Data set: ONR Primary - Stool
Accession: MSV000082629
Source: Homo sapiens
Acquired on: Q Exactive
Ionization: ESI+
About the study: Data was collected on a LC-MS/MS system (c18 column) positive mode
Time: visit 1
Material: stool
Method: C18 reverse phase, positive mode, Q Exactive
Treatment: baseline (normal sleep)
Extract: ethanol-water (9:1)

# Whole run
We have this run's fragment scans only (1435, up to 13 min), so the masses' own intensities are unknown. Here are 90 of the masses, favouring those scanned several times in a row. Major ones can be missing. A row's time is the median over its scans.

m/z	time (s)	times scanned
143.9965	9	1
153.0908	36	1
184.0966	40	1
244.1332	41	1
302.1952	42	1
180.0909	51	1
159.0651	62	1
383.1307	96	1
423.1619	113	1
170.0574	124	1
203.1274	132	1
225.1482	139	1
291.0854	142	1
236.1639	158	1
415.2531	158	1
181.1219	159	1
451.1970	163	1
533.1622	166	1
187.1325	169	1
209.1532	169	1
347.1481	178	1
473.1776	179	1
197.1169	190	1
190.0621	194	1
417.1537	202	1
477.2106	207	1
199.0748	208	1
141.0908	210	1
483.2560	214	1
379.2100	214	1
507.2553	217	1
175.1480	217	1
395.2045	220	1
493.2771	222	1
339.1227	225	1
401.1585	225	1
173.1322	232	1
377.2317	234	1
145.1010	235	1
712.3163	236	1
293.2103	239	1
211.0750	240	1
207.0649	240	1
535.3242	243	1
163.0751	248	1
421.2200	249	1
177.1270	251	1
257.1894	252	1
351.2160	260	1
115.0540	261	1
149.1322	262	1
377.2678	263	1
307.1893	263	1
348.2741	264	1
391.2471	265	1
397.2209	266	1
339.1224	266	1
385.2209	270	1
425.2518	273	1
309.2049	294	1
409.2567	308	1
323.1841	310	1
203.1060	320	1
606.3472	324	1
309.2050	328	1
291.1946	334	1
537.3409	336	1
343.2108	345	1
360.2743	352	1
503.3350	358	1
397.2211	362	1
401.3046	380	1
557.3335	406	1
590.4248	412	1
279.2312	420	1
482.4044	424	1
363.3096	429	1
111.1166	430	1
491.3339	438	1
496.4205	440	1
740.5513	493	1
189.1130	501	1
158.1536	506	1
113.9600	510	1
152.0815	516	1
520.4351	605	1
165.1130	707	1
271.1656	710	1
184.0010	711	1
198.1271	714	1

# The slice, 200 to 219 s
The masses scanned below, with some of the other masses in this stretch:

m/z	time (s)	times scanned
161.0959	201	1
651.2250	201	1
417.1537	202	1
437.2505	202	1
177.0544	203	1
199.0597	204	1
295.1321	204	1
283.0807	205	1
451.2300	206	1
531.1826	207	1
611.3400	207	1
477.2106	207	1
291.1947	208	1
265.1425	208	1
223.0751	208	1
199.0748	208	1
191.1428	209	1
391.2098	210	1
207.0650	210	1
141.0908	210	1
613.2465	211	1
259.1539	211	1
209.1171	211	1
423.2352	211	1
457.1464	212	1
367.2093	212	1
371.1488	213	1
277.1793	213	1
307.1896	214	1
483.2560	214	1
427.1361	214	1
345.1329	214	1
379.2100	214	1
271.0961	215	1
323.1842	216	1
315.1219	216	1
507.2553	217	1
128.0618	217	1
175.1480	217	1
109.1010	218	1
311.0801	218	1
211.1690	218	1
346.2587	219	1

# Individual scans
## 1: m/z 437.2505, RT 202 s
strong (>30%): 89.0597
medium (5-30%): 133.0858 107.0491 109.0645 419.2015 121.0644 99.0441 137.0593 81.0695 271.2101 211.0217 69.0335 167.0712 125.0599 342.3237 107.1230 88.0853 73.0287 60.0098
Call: Small ions: 133.0858 C6H13O3+, 125.0599 C7H9O2+, 121.0644 C8H9O+, 109.0645 C7H9O+, 107.0491 C7H7O+, 99.0441 C5H7O2+, 89.0597 C4H9O2+, 81.0695 C6H9+, 73.0287 C3H5O2+, 69.0335 C4H5O+. Candidate ion formulas, none certain: C22H38NaO7+, score 0.48. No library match.

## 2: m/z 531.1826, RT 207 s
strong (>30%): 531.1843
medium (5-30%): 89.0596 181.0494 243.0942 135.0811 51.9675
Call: Tentative composition C25H32NaO11+.
Assigned peaks: 89.0596 C4H9O2+; 135.0811 C9H11O+; 181.0494 C9H9O4+; 531.1843 precursor

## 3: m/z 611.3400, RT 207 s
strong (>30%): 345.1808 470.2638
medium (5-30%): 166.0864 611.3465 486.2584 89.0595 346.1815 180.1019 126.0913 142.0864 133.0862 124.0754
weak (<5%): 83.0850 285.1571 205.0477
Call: Ion C33H47N4O7+, likely [M+H]+ of C33H46N4O7; structure open. Class: Tetrapyrroles and derivatives.
Assigned peaks: 83.0850 C6H11+; 124.0754 C7H10NO+; 126.0913 C7H12NO+; 142.0864 C7H12NO2+; 166.0864 C9H12NO2+; 180.1019 C10H14NO2+; 345.1808 C19H25N2O4+; 470.2638 C26H36N3O5+; 486.2584 C26H36N3O6+; 611.3465 precursor
Chance of each structure for C33H46N4O7 [M+H]+: CCC1C(C=C2NC(Cc3[nH]c(CC4NC(=O)C(C(C)O)=C4C)c(C)c3CCC(=O)O)=C(CCC(=O)O)C2C)NC(=O)C1C (9%); CCC1C(CC2=NC(Cc3[nH]c(CC4NC(=O)C(CCO)=C4C)c(C)c3CCC(=O)O)C(CCC(=O)O)=C2C)NC(=O)C1C (in silico) (7%); CCC1=C(C)C(Cc2[nH]c(Cc3[nH]c(CC4NC(=O)C(C)C4CCO)c(C)c3CCC(=O)O)c(CCC(=O)O)c2C)NC1=O (in silico) (4%); not listed (80%)

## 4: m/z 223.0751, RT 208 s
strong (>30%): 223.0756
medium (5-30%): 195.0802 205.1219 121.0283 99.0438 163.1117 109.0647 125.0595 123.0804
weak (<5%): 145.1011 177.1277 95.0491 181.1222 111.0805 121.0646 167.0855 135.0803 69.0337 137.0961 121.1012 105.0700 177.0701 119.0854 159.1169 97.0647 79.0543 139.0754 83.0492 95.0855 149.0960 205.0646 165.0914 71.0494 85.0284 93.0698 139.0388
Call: Ion C15H11O2+, likely [M+H]+ of C15H10O2; structure open.

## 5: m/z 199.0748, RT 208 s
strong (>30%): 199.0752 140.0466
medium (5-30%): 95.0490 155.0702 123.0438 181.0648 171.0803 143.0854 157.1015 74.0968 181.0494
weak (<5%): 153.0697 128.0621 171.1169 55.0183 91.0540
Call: Tentative composition C13H11O2+. The call may need more than this one scan.

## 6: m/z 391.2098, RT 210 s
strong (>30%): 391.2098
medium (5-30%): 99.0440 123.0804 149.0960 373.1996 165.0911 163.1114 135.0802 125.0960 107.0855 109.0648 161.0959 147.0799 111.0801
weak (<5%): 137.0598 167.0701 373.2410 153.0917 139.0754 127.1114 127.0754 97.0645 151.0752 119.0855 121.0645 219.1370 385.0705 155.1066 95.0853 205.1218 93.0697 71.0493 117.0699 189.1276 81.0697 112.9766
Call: Tentative composition C20H32NaO6+. A better scan would help confirm this.
Assigned peaks: 71.0493 C4H7O+; 81.0697 C6H9+; 93.0697 C7H9+; 95.0853 C7H11+; 97.0645 C6H9O+; 99.0440 C5H7O2+; 107.0855 C8H11+; 109.0648 C7H9O+; 111.0801 C7H11O+; 117.0699 C9H9+; 119.0855 C9H11+; 121.0645 C8H9O+; 123.0804 C8H11O+; 125.0960 C8H13O+; 127.0754 C7H11O2+; 127.1114 C8H15O+; 135.0802 C9H11O+; 137.0598 C8H9O2+; 139.0754 C8H11O2+; 147.0799 C10H11O+; 149.0960 C10H13O+; 151.0752 C9H11O2+; 153.0917 C9H13O2+; 155.1066 C9H15O2+; 161.0959 C11H13O+; 163.1114 C11H15O+; 165.0911 C10H13O2+; 167.0701 C9H11O3+; 189.1276 C13H17O+; 205.1218 C13H17O2+; 219.1370 C14H19O2+; 391.2098 precursor

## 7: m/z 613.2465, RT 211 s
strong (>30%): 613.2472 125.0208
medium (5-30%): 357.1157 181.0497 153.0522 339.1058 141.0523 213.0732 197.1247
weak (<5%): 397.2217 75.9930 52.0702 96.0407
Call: Candidate ion formulas, none certain: C27H42NaO14+, score 0.15. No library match.

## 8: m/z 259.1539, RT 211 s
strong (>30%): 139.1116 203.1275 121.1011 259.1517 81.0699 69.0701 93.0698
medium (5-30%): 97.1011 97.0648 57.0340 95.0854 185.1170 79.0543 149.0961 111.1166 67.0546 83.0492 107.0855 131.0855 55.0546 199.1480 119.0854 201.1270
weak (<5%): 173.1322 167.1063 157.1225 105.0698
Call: Neutral losses: C6H10O5 to 97.1011. Candidate ion formulas, none certain: C13H23O5+, score 0.79. If right, neutral C13H22O5, [M+H]+. Assuming C13H23O5+: peaks explained: 203.1275 C10H19O4+, 185.1170 C10H17O3+, 167.1063 C10H15O2+, 157.1225 C9H17O2+, 149.0961 C10H13O+, 139.1116 C9H15O+, 131.0855 C10H11+, 121.1011 C9H13+, 119.0854 C9H11+, 111.1166 C8H15+, 107.0855 C8H11+, 105.0698 C8H9+, 97.1011 C7H13+, 97.0648 C6H9O+, 95.0854 C7H11+, 93.0698 C7H9+, 83.0492 C5H7O+, 81.0699 C6H9+, 79.0543 C6H7+, 69.0701 C5H9+, 67.0546 C5H7+, 57.0340 C3H5O+, 55.0546 C4H7+. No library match.

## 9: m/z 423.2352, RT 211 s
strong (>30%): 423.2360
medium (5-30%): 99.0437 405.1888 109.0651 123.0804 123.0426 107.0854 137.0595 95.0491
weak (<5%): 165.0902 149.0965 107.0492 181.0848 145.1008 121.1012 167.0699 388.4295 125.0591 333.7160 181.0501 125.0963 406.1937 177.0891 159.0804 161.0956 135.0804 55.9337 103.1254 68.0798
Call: Small ions: 161.0956 C11H13O+, 149.0965 C10H13O+, 145.1008 C11H13+, 135.0804 C9H11O+, 125.0963 C8H13O+, 125.0591 C7H9O2+, 123.0804 C8H11O+, 121.1012 C9H13+, 109.0651 C7H9O+, 107.0854 C8H11+, 107.0492 C7H7O+, 99.0437 C5H7O2+, 95.0491 C6H7O+. No formula scored well. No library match.

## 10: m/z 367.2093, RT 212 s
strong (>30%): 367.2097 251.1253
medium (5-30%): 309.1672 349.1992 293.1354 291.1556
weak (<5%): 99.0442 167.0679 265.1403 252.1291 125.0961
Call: Likely magnesium adduct ion: MgC16H36O5Cl+.

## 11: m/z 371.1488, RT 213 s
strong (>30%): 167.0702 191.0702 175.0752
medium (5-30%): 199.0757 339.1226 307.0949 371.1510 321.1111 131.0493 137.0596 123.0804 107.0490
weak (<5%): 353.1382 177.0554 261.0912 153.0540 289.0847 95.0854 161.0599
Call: Tentative composition C21H23O6+.
Assigned peaks: 95.0854 C7H11+; 107.0490 C7H7O+; 123.0804 C8H11O+; 131.0493 C9H7O+; 137.0596 C8H9O2+; 153.0540 C8H9O3+; 161.0599 C10H9O2+; 167.0702 C9H11O3+; 175.0752 C11H11O2+; 177.0554 C10H9O3+; 191.0702 C11H11O3+; 199.0757 C13H11O2+; 261.0912 C18H13O2+; 289.0847 C19H13O3+; 321.1111 C20H17O4+; 339.1226 C20H19O5+ (CH4O lost); 353.1382 C21H21O5+ (H2O lost); 371.1510 precursor
Chance of each structure for C21H24O7 [M+H-H2O]+: Simulanol, COc1cc(C2Oc3c(OC)cc(C=CCO)cc3C2CO)cc(OC)c1O (11%); not listed (89%)

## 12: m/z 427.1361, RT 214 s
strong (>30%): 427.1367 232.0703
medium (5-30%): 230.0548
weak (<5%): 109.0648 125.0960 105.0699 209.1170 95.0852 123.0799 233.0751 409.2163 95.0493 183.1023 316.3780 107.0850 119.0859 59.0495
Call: Ion C21H24NaO8+, likely [M+Na]+ of C21H24O8; structure open.
Assigned peaks: 59.0495 C3H7O+; 95.0493 C6H7O+; 95.0852 C7H11+; 105.0699 C8H9+; 107.0850 C8H11+; 109.0648 C7H9O+; 119.0859 C9H11+; 123.0799 C8H11O+; 125.0960 C8H13O+; 183.1023 C10H15O3+; 209.1170 C12H17O3+; 230.0548 C11H11NaO4+•; 232.0703 C11H13NaO4+•; 427.1367 precursor
Chance of each structure for C21H24O8 [M+Na]+: armaosigenin, COc1cc(C(O)C(CO)Oc2c(OC)cc(C=CC=O)cc2OC)ccc1O (6%); COC(=O)C=Cc1ccc(OC(CO)C(O)c2ccc(O)c(OC)c2)c(OC)c1 (4%); not listed (90%)

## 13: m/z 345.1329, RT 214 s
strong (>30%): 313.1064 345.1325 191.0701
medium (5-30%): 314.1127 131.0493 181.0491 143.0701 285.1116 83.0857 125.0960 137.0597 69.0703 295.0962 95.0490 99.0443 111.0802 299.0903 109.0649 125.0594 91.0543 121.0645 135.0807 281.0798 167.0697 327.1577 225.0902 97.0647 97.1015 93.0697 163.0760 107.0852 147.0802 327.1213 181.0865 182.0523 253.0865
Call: Ion formula C19H21O6+; adduct and structure open.
Assigned peaks: 69.0703 C5H9+; 83.0857 C6H11+; 91.0543 C7H7+; 93.0697 C7H9+; 95.0490 C6H7O+; 97.0647 C6H9O+; 97.1015 C7H13+; 99.0443 C5H7O2+; 107.0852 C8H11+; 109.0649 C7H9O+; 111.0802 C7H11O+; 121.0645 C8H9O+; 125.0594 C7H9O2+; 125.0960 C8H13O+; 131.0493 C9H7O+; 135.0807 C9H11O+; 137.0597 C8H9O2+; 143.0701 C7H11O3+; 147.0802 C10H11O+; 163.0760 C10H11O2+; 167.0697 C9H11O3+; 181.0491 C9H9O4+; 181.0865 C10H13O3+; 191.0701 C11H11O3+; 225.0902 C15H13O2+; 253.0865 C16H13O3+ (C3H8O3 lost); 281.0798 C17H13O4+; 285.1116 C17H17O4+ (C2H4O2 lost); 295.0962 C18H15O4+; 299.0903 C17H15O5+ (C2H6O lost); 313.1064 C18H17O5+ (CH4O lost); 327.1213 C19H19O5+ (H2O lost); 345.1325 precursor

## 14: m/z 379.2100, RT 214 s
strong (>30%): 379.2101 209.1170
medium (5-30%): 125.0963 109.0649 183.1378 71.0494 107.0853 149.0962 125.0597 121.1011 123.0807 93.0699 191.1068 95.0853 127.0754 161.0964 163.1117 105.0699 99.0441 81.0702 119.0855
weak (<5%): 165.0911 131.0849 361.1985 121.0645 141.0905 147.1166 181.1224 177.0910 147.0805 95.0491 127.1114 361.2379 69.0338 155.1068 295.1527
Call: Ion C21H31O6+; neutral C21H30O6, RDBE 7; structure open.
Assigned peaks: 69.0338 C4H5O+; 71.0494 C4H7O+; 81.0702 C6H9+; 93.0699 C7H9+; 95.0491 C6H7O+; 95.0853 C7H11+; 99.0441 C5H7O2+; 105.0699 C8H9+; 107.0853 C8H11+; 109.0649 C7H9O+; 119.0855 C9H11+; 121.0645 C8H9O+; 121.1011 C9H13+; 123.0807 C8H11O+; 125.0597 C7H9O2+; 125.0963 C8H13O+; 127.0754 C7H11O2+; 127.1114 C8H15O+; 131.0849 C10H11+; 141.0905 C8H13O2+; 147.0805 C10H11O+; 147.1166 C11H15+; 149.0962 C10H13O+; 155.1068 C9H15O2+; 161.0964 C11H13O+; 163.1117 C11H15O+; 165.0911 C10H13O2+; 177.0910 C11H13O2+; 181.1224 C11H17O2+; 183.1378 C11H19O2+; 191.1068 C12H15O2+; 209.1170 C12H17O3+; 379.2101 precursor

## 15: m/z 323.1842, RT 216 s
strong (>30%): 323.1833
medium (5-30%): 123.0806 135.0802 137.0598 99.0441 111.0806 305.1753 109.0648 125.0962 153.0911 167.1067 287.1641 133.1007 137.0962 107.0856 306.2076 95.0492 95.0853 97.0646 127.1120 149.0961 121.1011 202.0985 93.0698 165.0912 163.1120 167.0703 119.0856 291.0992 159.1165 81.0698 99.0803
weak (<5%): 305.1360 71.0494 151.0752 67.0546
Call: Tentative composition C18H27O5+. A better scan would help confirm this.
Assigned peaks: 67.0546 C5H7+; 71.0494 C4H7O+; 81.0698 C6H9+; 93.0698 C7H9+; 95.0492 C6H7O+; 95.0853 C7H11+; 97.0646 C6H9O+; 99.0441 C5H7O2+; 99.0803 C6H11O+; 107.0856 C8H11+; 109.0648 C7H9O+; 111.0806 C7H11O+; 119.0856 C9H11+; 121.1011 C9H13+; 123.0806 C8H11O+; 125.0962 C8H13O+; 127.1120 C8H15O+; 133.1007 C10H13+; 135.0802 C9H11O+; 137.0598 C8H9O2+; 137.0962 C9H13O+; 149.0961 C10H13O+; 151.0752 C9H11O2+; 153.0911 C9H13O2+; 159.1165 C12H15+; 163.1120 C11H15O+; 165.0912 C10H13O2+; 167.0703 C9H11O3+; 167.1067 C10H15O2+; 202.0985 C13H14O2+•; 287.1641 C18H23O3+ (2 H2O lost); 305.1753 C18H25O4+ (H2O lost); 323.1833 precursor

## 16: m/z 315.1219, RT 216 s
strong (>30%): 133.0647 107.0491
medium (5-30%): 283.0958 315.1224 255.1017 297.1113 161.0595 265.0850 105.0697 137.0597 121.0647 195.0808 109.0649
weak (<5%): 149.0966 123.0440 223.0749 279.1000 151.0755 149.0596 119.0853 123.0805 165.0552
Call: Ion formula C18H19O5+; adduct and structure open. A better scan would help confirm this.
Assigned peaks: 105.0697 C8H9+; 107.0491 C7H7O+; 109.0649 C7H9O+; 119.0853 C9H11+; 121.0647 C8H9O+; 123.0440 C7H7O2+; 123.0805 C8H11O+; 133.0647 C9H9O+; 137.0597 C8H9O2+; 149.0596 C9H9O2+; 149.0966 C10H13O+; 151.0755 C9H11O2+; 161.0595 C10H9O2+; 165.0552 C9H9O3+; 195.0808 C14H11O+; 223.0749 C15H11O2+ (C3H8O3 lost); 255.1017 C16H15O3+ (C2H4O2 lost); 265.0850 C17H13O3+; 283.0958 C17H15O4+ (CH4O lost); 297.1113 C18H17O4+ (H2O lost); 315.1224 precursor

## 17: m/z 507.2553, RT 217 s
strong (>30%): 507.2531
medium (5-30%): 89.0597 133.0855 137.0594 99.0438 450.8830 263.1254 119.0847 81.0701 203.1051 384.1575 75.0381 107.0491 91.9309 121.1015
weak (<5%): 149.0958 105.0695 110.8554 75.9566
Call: Tentative composition C25H40NaO9+.
Assigned peaks: 81.0701 C6H9+; 89.0597 C4H9O2+; 99.0438 C5H7O2+; 105.0695 C8H9+; 107.0491 C7H7O+; 119.0847 C9H11+; 121.1015 C9H13+; 133.0855 C6H13O3+; 137.0594 C8H9O2+; 149.0958 C10H13O+; 263.1254 C13H20NaO4+; 507.2531 precursor

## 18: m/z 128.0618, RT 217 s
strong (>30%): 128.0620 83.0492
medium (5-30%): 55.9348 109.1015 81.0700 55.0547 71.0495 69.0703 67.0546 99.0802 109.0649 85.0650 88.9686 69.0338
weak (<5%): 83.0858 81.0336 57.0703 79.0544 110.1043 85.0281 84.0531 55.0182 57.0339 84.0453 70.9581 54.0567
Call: Small ions: 67.0546 C5H7+. No formula scored well. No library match.

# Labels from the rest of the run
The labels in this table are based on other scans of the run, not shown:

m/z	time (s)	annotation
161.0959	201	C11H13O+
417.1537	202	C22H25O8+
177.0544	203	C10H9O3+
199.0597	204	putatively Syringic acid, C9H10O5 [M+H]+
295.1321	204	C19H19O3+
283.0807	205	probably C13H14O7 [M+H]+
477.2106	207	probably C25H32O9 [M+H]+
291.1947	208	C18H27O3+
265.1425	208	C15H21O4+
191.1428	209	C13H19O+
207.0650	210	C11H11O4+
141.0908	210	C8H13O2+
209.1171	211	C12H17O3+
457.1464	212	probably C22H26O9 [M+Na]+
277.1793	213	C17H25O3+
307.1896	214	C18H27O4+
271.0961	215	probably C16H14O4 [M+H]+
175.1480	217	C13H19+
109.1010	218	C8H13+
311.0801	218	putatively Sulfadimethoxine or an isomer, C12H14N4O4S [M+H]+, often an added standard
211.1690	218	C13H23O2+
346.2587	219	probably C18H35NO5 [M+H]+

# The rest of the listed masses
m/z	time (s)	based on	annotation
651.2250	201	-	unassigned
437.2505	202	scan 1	unassigned
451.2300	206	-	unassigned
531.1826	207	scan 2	tentatively C25H32NaO11+
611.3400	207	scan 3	probably C33H46N4O7 [M+H]+
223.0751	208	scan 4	probably C15H10O2 [M+H]+
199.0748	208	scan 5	tentatively C13H11O2+
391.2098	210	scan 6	tentatively C20H32NaO6+
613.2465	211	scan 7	unassigned
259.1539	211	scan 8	unassigned
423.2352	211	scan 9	unassigned
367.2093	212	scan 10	probably a magnesium adduct ion
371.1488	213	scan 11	tentatively C21H23O6+
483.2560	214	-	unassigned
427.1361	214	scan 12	probably C21H24O8 [M+Na]+
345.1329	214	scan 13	C19H21O6+
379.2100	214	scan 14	C21H31O6+
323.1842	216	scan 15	tentatively C18H27O5+
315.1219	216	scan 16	probably C18H19O5+
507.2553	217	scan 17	tentatively C25H40NaO9+
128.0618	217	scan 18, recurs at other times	unassigned (perhaps background, or a peak's tail)